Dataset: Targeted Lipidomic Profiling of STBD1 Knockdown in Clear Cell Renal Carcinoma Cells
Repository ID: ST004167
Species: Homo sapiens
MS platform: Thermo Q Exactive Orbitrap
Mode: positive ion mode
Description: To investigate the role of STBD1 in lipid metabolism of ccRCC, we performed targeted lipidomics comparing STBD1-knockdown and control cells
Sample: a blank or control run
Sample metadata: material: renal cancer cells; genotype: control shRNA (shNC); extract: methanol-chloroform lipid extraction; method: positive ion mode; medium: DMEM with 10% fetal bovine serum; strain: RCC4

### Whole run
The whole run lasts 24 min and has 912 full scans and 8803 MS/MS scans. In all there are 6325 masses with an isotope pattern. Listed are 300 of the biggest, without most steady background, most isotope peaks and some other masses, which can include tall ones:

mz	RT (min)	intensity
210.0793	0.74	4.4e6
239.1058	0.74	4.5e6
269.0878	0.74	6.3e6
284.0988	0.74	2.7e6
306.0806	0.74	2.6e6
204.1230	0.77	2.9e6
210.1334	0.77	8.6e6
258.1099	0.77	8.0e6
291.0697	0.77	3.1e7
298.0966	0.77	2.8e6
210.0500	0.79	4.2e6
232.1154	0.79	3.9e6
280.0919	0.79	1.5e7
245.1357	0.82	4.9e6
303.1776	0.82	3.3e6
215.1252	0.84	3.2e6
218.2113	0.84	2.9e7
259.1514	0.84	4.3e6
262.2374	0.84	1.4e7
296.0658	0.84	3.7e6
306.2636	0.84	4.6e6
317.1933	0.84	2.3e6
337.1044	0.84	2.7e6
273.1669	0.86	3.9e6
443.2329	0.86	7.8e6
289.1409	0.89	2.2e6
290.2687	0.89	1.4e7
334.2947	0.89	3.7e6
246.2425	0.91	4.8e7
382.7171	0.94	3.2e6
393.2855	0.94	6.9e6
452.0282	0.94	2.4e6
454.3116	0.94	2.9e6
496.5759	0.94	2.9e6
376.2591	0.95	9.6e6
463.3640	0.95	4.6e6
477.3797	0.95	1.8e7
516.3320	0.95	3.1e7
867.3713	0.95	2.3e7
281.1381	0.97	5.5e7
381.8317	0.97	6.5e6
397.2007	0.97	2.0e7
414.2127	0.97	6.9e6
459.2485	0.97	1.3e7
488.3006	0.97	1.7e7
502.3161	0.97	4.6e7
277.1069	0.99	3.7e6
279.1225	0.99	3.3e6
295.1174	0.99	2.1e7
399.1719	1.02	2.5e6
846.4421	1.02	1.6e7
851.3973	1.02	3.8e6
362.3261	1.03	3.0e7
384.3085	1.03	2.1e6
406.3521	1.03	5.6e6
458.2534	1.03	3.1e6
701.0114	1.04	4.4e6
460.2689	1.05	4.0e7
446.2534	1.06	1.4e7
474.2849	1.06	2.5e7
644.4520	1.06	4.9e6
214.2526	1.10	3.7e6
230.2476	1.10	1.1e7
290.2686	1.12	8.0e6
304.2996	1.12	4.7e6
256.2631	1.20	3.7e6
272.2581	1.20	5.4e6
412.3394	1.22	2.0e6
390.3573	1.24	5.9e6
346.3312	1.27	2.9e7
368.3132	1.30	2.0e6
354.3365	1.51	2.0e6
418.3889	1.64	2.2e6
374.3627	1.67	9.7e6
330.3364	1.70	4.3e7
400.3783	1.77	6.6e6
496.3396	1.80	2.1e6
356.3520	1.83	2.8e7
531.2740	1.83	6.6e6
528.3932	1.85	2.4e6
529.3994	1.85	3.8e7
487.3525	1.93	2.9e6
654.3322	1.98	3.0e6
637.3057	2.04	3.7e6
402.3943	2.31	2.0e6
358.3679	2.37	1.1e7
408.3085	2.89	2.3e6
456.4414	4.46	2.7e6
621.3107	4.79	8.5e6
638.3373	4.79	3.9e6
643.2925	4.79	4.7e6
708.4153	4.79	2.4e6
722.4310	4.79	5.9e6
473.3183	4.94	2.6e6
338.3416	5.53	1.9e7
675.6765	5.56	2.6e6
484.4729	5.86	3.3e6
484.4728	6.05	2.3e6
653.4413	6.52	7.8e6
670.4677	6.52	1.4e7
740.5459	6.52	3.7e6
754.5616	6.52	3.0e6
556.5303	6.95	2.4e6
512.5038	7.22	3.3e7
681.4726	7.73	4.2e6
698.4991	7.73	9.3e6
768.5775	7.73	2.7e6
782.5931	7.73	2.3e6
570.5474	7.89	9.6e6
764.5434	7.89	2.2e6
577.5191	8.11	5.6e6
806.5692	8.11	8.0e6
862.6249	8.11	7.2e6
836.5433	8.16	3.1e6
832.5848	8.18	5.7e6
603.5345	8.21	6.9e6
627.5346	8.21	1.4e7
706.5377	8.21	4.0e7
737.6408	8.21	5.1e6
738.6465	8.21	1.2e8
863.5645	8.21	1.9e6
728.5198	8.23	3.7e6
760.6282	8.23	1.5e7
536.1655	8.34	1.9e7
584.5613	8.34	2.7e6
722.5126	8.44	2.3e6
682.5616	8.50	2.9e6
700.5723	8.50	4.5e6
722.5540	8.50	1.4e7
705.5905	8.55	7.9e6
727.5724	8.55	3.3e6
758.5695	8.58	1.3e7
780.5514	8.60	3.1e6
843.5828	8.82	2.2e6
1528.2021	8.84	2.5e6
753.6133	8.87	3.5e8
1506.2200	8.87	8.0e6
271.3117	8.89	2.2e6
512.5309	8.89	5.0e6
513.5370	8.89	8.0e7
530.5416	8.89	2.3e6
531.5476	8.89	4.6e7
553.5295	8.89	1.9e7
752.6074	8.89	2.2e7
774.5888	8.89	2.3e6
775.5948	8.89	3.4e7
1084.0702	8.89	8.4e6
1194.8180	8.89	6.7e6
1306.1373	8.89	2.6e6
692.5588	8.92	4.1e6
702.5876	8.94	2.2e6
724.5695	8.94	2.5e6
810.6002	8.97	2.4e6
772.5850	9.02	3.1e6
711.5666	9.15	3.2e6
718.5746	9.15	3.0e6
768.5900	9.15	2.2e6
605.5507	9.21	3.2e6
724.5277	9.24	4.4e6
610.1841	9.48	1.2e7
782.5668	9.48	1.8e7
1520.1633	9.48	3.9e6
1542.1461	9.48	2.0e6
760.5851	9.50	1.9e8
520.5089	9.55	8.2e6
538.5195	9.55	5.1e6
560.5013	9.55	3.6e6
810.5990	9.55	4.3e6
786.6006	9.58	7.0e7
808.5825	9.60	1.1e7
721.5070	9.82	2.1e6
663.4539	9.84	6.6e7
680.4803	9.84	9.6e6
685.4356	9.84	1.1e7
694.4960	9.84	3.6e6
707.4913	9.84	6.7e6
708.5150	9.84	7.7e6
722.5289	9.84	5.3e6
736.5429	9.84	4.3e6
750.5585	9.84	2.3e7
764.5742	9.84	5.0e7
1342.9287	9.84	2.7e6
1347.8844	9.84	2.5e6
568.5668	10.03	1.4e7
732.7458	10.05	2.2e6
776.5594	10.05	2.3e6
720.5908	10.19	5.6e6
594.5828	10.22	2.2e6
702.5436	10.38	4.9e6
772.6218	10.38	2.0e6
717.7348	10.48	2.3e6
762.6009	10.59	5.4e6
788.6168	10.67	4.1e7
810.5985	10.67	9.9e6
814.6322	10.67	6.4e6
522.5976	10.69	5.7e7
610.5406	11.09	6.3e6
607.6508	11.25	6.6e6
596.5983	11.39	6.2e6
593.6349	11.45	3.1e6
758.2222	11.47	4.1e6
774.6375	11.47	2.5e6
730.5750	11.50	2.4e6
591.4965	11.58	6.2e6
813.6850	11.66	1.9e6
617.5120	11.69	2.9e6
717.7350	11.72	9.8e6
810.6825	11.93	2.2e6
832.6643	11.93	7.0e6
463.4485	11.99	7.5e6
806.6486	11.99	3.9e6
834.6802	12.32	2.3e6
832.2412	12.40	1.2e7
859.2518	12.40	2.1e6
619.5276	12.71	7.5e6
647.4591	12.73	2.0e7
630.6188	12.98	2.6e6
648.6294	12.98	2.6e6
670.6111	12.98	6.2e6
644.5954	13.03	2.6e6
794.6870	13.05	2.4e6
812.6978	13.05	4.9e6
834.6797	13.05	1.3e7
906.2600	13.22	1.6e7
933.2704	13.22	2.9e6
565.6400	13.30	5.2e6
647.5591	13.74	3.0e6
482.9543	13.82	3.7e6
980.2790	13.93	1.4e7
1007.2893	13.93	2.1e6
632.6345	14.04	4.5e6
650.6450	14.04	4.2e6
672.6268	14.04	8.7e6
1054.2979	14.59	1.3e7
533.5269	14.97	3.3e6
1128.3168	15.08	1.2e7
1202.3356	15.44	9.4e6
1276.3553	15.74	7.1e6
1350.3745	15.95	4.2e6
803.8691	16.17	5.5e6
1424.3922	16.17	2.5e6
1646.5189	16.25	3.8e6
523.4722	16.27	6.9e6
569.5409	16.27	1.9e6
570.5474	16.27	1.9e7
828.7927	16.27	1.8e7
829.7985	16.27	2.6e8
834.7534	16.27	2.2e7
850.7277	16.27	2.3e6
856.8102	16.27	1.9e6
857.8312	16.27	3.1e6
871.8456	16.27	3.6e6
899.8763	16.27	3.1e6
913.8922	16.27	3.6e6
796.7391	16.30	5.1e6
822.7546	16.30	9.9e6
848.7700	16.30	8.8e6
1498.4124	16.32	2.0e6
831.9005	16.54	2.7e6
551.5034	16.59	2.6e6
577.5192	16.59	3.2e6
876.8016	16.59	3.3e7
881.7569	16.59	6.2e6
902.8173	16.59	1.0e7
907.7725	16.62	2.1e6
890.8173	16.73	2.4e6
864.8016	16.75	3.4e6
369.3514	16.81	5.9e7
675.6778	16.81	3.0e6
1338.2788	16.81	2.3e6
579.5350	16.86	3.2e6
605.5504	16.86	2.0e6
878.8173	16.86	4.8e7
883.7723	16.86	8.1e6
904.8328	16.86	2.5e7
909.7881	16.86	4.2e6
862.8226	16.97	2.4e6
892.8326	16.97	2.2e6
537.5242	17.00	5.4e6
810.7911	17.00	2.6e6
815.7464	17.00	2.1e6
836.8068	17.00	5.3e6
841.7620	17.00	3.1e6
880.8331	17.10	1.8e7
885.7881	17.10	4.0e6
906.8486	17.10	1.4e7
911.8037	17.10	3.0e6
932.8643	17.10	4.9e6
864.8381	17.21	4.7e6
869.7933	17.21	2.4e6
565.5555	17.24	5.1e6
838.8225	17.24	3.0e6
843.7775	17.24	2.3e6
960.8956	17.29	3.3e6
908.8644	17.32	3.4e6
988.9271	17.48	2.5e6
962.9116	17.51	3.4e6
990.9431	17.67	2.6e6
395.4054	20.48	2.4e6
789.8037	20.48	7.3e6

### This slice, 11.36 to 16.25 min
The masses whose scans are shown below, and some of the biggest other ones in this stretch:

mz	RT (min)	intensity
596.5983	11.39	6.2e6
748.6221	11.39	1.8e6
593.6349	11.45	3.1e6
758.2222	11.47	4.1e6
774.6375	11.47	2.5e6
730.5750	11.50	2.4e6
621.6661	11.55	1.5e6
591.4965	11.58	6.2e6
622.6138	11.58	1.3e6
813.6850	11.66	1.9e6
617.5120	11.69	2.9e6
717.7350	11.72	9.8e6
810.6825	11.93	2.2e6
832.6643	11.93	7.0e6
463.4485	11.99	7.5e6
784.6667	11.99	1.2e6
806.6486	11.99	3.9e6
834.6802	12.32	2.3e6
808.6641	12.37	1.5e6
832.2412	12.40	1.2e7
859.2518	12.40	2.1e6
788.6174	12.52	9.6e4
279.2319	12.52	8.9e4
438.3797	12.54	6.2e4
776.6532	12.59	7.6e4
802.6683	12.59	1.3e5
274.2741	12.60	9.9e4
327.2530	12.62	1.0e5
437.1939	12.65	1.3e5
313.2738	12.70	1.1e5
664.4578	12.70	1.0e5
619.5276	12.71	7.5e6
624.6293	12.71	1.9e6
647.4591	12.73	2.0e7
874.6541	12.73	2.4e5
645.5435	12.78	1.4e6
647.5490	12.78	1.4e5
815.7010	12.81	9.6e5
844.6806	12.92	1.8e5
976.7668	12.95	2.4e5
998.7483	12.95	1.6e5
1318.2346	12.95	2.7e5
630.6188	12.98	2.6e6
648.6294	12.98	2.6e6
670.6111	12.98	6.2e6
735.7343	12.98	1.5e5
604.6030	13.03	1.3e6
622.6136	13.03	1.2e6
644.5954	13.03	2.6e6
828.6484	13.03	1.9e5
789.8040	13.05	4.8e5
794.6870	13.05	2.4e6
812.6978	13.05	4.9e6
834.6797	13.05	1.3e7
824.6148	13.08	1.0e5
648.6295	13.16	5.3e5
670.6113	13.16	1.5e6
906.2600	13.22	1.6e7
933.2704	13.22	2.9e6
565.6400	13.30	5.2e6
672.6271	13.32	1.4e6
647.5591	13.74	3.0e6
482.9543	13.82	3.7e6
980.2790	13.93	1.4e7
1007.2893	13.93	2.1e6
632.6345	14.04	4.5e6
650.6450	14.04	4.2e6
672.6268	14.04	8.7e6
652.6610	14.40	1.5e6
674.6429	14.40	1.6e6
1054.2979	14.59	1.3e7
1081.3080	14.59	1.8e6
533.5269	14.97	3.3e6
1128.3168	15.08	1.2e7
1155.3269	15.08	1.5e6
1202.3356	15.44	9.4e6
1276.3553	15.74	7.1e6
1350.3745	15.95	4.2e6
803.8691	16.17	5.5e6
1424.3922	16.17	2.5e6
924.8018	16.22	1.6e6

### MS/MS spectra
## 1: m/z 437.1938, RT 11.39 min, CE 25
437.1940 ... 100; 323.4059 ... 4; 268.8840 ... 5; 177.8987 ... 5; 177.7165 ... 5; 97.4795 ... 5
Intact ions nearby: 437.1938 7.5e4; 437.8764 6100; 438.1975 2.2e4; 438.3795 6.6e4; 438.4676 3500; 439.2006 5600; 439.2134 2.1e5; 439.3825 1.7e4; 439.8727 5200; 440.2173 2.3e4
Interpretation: Ion formula probably C24H30NaO6+. This ion alone may not settle the call.

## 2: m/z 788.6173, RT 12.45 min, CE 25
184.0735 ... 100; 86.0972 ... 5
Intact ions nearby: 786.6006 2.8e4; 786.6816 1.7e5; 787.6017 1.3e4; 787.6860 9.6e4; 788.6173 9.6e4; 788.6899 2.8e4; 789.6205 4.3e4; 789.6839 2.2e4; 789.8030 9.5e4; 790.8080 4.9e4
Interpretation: Lipid: PC 36:1 (C44H86NO8P, [M+H]+).
Assigned peaks: 86.0972 = C5H12N+; 184.0735 = C5H15NO4P+

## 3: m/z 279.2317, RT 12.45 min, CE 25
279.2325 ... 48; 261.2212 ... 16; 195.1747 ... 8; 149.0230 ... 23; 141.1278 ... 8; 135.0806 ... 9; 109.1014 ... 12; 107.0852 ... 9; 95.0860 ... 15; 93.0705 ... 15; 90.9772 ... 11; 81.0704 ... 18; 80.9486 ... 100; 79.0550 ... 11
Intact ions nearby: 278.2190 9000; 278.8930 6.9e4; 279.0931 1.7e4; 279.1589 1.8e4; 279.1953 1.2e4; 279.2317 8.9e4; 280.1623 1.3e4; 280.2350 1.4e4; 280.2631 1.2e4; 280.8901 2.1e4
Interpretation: Ion formula C18H31O2+; adduct and structure open. The spectrum may be mixed.

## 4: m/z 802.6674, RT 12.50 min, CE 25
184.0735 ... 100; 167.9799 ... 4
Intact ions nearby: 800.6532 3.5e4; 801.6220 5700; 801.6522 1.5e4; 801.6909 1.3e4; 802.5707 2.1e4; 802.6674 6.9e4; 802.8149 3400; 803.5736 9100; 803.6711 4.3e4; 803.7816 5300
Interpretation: [M+H]+ of PC O-38:1, C46H92NO7P (rule-based lipid annotation). Sum composition; the individual chains are not resolved.
Assigned peaks: 184.0735 = C5H15NO4P+

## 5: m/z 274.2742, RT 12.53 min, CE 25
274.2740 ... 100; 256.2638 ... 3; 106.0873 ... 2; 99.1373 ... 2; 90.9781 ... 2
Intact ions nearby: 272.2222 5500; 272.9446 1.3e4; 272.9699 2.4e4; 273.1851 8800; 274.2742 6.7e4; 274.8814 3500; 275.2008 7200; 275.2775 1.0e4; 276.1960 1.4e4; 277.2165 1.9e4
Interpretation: Ion formula C16H36NO2+; adduct and structure open.
Assigned peaks: 106.0873 = C4H12NO2+; 256.2638 = C16H34NO+ (loss of H2O); 274.2740 = C16H36NO2+ (precursor)

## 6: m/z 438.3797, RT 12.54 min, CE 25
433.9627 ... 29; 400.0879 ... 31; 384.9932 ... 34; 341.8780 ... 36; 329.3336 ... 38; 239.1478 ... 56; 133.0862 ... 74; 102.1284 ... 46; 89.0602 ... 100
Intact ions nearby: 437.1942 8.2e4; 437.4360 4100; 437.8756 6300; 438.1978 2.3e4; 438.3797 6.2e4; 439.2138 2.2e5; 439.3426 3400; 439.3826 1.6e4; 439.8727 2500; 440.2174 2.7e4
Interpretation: Ion formula C23H52NO6+; adduct and structure open. A better scan would help confirm this.

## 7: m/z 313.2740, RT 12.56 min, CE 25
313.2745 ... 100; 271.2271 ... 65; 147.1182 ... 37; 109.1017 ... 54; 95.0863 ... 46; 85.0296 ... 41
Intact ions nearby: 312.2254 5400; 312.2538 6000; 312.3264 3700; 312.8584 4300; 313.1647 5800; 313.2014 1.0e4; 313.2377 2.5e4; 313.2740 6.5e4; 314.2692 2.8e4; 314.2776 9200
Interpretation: Ion formula C19H37O3+; adduct and structure open.
Assigned peaks: 85.0296 = C4H5O2+; 95.0863 = C7H11+; 109.1017 = C8H13+; 147.1182 = C11H15+; 271.2271 = C16H31O3+ (loss of C3H6); 313.2745 = C19H37O3+ (precursor)

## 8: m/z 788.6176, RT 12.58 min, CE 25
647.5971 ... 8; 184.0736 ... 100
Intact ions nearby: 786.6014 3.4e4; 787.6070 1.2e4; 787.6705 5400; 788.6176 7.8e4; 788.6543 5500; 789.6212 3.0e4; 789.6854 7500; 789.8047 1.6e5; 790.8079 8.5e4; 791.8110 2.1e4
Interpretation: Ion formula probably C44H87NO8P+.
Assigned peaks: 184.0736 = C5H15NO4P+

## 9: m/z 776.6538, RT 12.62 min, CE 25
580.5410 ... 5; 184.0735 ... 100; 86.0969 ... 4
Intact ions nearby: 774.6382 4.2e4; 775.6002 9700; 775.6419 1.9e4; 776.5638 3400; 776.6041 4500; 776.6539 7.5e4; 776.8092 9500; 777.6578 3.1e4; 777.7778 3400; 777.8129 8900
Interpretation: Ion C44H91NO7P+, likely [M+H]+ of C44H90NO7P; structure open.
Assigned peaks: 86.0969 = C5H12N+; 184.0735 = C5H15NO4P+

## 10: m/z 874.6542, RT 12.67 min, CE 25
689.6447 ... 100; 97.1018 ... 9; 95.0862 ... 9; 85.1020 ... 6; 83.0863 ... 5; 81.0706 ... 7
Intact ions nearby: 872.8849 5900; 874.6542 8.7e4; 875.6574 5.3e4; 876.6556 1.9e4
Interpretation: PS 42:1, C48H92NO10P, [M+H]+; phosphatidylserine by its class-specific fragments.
Assigned peaks: 81.0706 = C6H9+; 83.0863 = C6H11+; 85.1020 = C6H13+; 95.0862 = C7H11+; 97.1018 = C7H13+

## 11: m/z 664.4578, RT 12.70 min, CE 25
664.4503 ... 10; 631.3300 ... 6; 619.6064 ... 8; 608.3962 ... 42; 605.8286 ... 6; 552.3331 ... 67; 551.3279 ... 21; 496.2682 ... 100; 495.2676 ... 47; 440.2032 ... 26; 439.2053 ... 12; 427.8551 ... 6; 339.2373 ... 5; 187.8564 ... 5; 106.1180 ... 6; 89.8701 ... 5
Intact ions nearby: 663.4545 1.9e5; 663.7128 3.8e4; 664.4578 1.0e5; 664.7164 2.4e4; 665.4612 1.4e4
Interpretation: Ion formula C42H64O4P+; adduct and structure open. What was isolated is the M+1 isotope of that ion.

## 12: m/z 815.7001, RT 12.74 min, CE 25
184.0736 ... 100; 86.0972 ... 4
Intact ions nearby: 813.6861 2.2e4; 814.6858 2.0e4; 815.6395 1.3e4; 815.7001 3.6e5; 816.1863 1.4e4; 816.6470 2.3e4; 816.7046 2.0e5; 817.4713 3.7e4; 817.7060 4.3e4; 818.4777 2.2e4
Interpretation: Lipid SM 42:1;O2 (C47H95N2O6P, [M+H]+); chains and positions are not fixed.
Assigned peaks: 86.0972 = C5H12N+; 184.0736 = C5H15NO4P+

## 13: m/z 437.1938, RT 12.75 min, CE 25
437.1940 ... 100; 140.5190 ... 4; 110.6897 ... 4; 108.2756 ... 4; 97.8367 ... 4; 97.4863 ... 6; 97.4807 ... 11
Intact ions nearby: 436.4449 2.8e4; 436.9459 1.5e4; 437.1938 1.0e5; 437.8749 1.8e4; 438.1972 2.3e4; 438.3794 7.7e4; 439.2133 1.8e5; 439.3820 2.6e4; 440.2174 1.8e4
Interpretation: Ion formula probably C24H30NaO6+. A better scan would help confirm this.

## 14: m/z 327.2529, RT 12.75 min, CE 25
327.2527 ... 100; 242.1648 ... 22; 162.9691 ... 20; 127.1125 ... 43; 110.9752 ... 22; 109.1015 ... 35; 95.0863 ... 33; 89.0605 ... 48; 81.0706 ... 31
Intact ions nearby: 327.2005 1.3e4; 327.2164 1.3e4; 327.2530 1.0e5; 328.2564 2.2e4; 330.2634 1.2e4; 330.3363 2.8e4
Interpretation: Ion formula C19H35O4+; adduct and structure open.
Assigned peaks: 81.0706 = C6H9+; 95.0863 = C7H11+; 109.1015 = C8H13+; 127.1125 = C8H15O+; 327.2527 = C19H35O4+ (precursor)

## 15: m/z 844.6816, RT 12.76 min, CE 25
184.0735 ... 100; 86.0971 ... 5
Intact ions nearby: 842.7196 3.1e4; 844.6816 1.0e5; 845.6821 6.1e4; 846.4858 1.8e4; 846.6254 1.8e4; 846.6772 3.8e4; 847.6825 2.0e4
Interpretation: [M+H]+ of PC 40:1, C48H94NO8P (rule-based lipid annotation).
Assigned peaks: 86.0971 = C5H12N+; 184.0735 = C5H15NO4P+

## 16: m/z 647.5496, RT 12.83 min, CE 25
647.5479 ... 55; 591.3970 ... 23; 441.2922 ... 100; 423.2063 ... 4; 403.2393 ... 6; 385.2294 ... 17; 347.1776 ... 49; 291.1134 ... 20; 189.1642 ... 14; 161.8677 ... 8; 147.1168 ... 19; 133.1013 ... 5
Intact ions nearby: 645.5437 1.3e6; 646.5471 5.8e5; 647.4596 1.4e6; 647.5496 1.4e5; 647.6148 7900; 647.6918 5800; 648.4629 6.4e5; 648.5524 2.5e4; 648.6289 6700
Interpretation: Ion formula probably C39H74NaO5+. What was isolated is the M+2 isotope of that ion. The spectrum may be mixed.

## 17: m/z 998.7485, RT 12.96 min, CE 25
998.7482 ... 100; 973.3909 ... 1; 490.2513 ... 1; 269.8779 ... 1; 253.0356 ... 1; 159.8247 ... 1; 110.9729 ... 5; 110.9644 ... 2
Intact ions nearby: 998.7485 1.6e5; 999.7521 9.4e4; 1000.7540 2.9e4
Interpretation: Ion formula C54H105NNaO13+; adduct and structure open. This ion alone may not settle the call.

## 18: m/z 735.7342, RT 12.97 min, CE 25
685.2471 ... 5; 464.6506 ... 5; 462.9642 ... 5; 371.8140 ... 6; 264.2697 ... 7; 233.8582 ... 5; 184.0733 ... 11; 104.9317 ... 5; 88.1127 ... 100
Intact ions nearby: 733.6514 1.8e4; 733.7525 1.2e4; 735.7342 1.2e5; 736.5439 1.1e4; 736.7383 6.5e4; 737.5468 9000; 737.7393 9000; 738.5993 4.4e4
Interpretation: Tentative formulas, best first: C47H95N2O3+ 0.50. If right, neutral C47H94N2O3, [M+H]+. Under C47H95N2O3+: fragment formulas: 264.2697 C18H34N+, 88.1127 C5H14N+. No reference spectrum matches.

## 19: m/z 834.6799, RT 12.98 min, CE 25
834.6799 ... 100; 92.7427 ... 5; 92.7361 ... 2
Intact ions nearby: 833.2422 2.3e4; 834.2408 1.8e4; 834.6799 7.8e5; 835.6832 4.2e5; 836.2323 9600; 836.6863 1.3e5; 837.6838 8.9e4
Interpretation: Ion formula C48H93NNaO8+; adduct and structure open. This ion alone may not settle the call.

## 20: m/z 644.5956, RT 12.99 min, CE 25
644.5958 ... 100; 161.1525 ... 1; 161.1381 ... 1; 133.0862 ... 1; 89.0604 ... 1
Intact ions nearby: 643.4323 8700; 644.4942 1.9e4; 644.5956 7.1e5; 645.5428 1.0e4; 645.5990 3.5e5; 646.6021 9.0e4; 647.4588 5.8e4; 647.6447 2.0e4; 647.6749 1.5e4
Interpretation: Ion formula probably C40H79NNaO3+.

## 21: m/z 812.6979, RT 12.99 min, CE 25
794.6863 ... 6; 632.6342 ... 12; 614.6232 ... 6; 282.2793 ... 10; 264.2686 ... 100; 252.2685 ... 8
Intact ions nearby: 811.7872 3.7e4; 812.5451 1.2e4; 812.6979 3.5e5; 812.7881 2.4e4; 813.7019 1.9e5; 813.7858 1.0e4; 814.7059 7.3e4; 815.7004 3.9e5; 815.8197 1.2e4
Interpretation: Level 3: HexCer 18:1;O2/24:0 | C48H93NO8 | [M+H]+.

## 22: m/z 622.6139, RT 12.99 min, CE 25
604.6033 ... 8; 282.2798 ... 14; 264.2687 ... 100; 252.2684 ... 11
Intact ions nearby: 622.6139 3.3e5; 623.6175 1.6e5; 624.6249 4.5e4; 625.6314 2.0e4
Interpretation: [M+H]+ of Cer 18:1;O2/22:0, C40H79NO3 (rule-based lipid annotation).
Assigned peaks: 282.2798 = C18H36NO+

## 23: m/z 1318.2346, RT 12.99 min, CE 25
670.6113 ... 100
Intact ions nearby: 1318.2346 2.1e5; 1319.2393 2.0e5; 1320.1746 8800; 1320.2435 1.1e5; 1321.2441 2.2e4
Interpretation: Ion formula probably C84H162N2NaO6+. This ion alone may not settle the call. Some main peaks are unassigned, so the spectrum may be mixed.

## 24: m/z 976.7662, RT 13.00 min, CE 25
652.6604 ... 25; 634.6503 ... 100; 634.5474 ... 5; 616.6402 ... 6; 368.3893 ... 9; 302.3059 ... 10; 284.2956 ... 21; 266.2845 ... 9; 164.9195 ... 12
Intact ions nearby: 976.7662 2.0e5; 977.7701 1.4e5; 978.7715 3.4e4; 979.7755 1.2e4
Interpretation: Ion formula C54H106NO13+; adduct and structure open.

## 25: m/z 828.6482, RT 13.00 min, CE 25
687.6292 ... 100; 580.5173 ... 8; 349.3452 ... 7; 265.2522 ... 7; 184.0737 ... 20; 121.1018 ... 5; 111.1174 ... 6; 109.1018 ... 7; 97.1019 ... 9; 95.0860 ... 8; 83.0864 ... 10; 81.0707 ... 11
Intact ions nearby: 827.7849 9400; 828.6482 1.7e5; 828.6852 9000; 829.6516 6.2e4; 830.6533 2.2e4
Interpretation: Ion formula C47H91NO8P+; adduct and structure open.

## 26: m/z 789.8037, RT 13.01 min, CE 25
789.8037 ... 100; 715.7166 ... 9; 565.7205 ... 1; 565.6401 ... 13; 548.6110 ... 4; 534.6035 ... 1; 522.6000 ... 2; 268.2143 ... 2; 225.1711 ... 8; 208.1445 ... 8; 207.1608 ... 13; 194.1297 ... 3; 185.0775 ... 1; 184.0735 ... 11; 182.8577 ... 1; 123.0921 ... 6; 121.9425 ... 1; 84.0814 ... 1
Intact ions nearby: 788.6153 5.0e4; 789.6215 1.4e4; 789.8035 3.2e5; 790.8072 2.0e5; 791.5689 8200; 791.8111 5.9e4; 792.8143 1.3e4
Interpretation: Small ions: 123.0921 C7H11N2+, 84.0814 C5H10N+. Formula: undetermined. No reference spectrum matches.

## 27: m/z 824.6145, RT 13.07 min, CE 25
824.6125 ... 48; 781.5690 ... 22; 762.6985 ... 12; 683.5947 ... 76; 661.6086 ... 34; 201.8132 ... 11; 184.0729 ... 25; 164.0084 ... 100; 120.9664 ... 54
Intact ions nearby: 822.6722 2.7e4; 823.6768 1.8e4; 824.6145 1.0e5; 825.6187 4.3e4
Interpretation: Ion formula C45H88NNaO8P+; adduct and structure open. This ion alone may not settle the call.

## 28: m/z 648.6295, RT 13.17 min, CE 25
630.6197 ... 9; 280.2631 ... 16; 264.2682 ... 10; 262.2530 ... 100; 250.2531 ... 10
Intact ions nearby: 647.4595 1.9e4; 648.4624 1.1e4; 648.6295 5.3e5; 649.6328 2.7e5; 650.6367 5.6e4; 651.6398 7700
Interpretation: Ion formula C42H82NO3+; adduct and structure open.

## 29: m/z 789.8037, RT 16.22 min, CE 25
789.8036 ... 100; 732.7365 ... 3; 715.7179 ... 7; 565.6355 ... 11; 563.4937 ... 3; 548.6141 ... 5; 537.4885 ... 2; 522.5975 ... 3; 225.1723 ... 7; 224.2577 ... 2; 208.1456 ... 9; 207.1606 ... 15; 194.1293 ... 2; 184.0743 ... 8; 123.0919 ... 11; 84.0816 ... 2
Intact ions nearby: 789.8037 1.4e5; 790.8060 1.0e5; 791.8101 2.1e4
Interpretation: Small ions: 123.0919 C7H11N2+, 84.0816 C5H10N+. Commonly read as 84.0816 (lysine or pipecolate immonium), though other structures fit. Formula: undetermined. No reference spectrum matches.

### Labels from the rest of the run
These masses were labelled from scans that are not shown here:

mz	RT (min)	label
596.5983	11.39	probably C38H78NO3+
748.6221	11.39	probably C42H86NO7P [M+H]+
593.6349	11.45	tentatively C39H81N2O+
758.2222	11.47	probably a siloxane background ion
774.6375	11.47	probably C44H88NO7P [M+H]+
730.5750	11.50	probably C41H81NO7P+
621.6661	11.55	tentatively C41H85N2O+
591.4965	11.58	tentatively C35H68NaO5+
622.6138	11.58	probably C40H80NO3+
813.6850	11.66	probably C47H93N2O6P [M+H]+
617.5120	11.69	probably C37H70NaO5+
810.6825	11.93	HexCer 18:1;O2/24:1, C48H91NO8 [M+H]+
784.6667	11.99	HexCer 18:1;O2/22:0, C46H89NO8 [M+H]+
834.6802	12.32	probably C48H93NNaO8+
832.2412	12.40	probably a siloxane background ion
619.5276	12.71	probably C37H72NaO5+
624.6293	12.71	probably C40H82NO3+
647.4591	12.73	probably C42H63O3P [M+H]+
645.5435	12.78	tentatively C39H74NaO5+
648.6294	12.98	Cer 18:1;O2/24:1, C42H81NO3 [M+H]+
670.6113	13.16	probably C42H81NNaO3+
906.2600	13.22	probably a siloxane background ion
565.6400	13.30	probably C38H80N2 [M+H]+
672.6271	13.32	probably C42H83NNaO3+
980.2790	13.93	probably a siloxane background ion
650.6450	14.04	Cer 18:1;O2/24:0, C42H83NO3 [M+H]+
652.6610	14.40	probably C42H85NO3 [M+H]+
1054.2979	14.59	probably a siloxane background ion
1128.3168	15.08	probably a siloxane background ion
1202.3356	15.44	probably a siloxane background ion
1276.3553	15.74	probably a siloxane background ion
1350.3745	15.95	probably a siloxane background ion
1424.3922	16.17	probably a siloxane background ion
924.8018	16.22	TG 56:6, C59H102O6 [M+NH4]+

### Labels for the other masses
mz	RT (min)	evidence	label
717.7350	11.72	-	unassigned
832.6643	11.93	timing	probably [M+Na]+ of the molecule that gives 810.6825 (HexCer 18:1;O2/24:1)
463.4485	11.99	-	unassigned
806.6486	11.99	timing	probably [M+Na]+ of the molecule that gives 784.6667 (HexCer 18:1;O2/22:0)
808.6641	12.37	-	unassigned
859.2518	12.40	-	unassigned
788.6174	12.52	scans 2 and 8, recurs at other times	PC 36:1, C44H86NO8P [M+H]+ (perhaps background, or a peak's tail)
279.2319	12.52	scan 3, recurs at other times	probably C18H31O2+ (the spectrum may be mixed) (perhaps background, or a peak's tail)
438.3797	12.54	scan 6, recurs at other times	probably C23H52NO6+ (perhaps background, or a peak's tail)
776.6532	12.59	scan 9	probably C44H90NO7P [M+H]+
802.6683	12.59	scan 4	PC O-38:1, C46H92NO7P [M+H]+
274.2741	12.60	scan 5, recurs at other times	C16H36NO2+ (perhaps background, or a peak's tail)
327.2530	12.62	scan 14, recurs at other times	C19H35O4+ (perhaps background, or a peak's tail)
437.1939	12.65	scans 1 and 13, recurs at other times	tentatively C24H30NaO6+ (perhaps background, or a peak's tail)
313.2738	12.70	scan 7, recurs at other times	C19H37O3+ (perhaps background, or a peak's tail)
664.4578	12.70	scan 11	perhaps an isotope peak of C42H64O4P+
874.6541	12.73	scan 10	PS 42:1, C48H92NO10P [M+H]+
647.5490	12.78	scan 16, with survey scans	probably an isotope peak of 645.5435
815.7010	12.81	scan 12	SM 42:1;O2, C47H95N2O6P [M+H]+
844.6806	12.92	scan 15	PC 40:1, C48H94NO8P [M+H]+
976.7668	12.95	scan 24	probably C54H106NO13+
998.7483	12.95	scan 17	probably C54H105NNaO13+
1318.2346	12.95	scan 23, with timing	probably [2M+Na]+ of the molecule that gives 648.6294 (Cer 18:1;O2/24:1)
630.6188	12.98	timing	probably [M+H-H2O]+ of the molecule that gives 648.6294 (Cer 18:1;O2/24:1)
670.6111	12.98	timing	probably [M+Na]+ of the molecule that gives 648.6294 (Cer 18:1;O2/24:1)
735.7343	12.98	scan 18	unassigned
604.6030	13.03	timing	probably [M+H-H2O]+ of the molecule that gives 622.6136 (Cer 18:1;O2/22:0)
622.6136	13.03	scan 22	Cer 18:1;O2/22:0, C40H79NO3 [M+H]+
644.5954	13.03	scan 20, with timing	probably [M+Na]+ of the molecule that gives 622.6136 (Cer 18:1;O2/22:0)
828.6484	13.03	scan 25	probably C47H91NO8P+
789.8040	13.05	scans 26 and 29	unassigned
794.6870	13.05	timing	probably [M+H-H2O]+ of the molecule that gives 812.6978 (HexCer 18:1;O2/24:0)
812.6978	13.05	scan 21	HexCer 18:1;O2/24:0, C48H93NO8 [M+H]+
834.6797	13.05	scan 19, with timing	probably [M+Na]+ of the molecule that gives 812.6978 (HexCer 18:1;O2/24:0)
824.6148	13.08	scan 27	probably C45H88NNaO8P+
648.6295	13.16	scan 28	probably C42H82NO3+
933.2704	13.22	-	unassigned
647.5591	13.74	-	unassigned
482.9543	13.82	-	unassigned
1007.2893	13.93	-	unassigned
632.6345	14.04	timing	probably [M+H-H2O]+ of the molecule that gives 650.6450 (Cer 18:1;O2/24:0)
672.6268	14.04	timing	probably [M+Na]+ of the molecule that gives 650.6450 (Cer 18:1;O2/24:0)
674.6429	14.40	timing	probably [M+Na]+ of the molecule that gives 652.6610 (C42H85NO3)
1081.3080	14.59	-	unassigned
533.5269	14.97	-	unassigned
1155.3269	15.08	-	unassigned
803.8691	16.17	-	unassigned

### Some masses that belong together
- At 11.93 min, 2 masses probably come from one molecule, HexCer 18:1;O2/24:1 (C48H91NO8): 810.6825 [M+H]+ and 832.6643 [M+Na]+.
- At 11.99 min, 2 masses probably come from one molecule, HexCer 18:1;O2/22:0 (C46H89NO8): 784.6667 [M+H]+ and 806.6486 [M+Na]+.
- At 12.98 min, 4 masses probably come from one molecule, Cer 18:1;O2/24:1 (C42H81NO3): 648.6294 [M+H]+, 670.6111 [M+Na]+, 630.6188 [M+H-H2O]+ and 1318.2346 [2M+Na]+.
- At 13.03 min, 3 masses probably come from one molecule, Cer 18:1;O2/22:0 (C40H79NO3): 622.6136 [M+H]+, 644.5954 [M+Na]+ and 604.6030 [M+H-H2O]+.
- At 13.05 min, 3 masses probably come from one molecule, HexCer 18:1;O2/24:0 (C48H93NO8): 812.6978 [M+H]+, 834.6797 [M+Na]+ and 794.6870 [M+H-H2O]+.
- At 14.04 min, 3 masses probably come from one molecule, Cer 18:1;O2/24:0 (C42H83NO3): 650.6450 [M+H]+, 672.6268 [M+Na]+ and 632.6345 [M+H-H2O]+.
- At 14.40 min, 2 masses probably come from one molecule, C42H85NO3: 652.6610 [M+H]+ and 674.6429 [M+Na]+.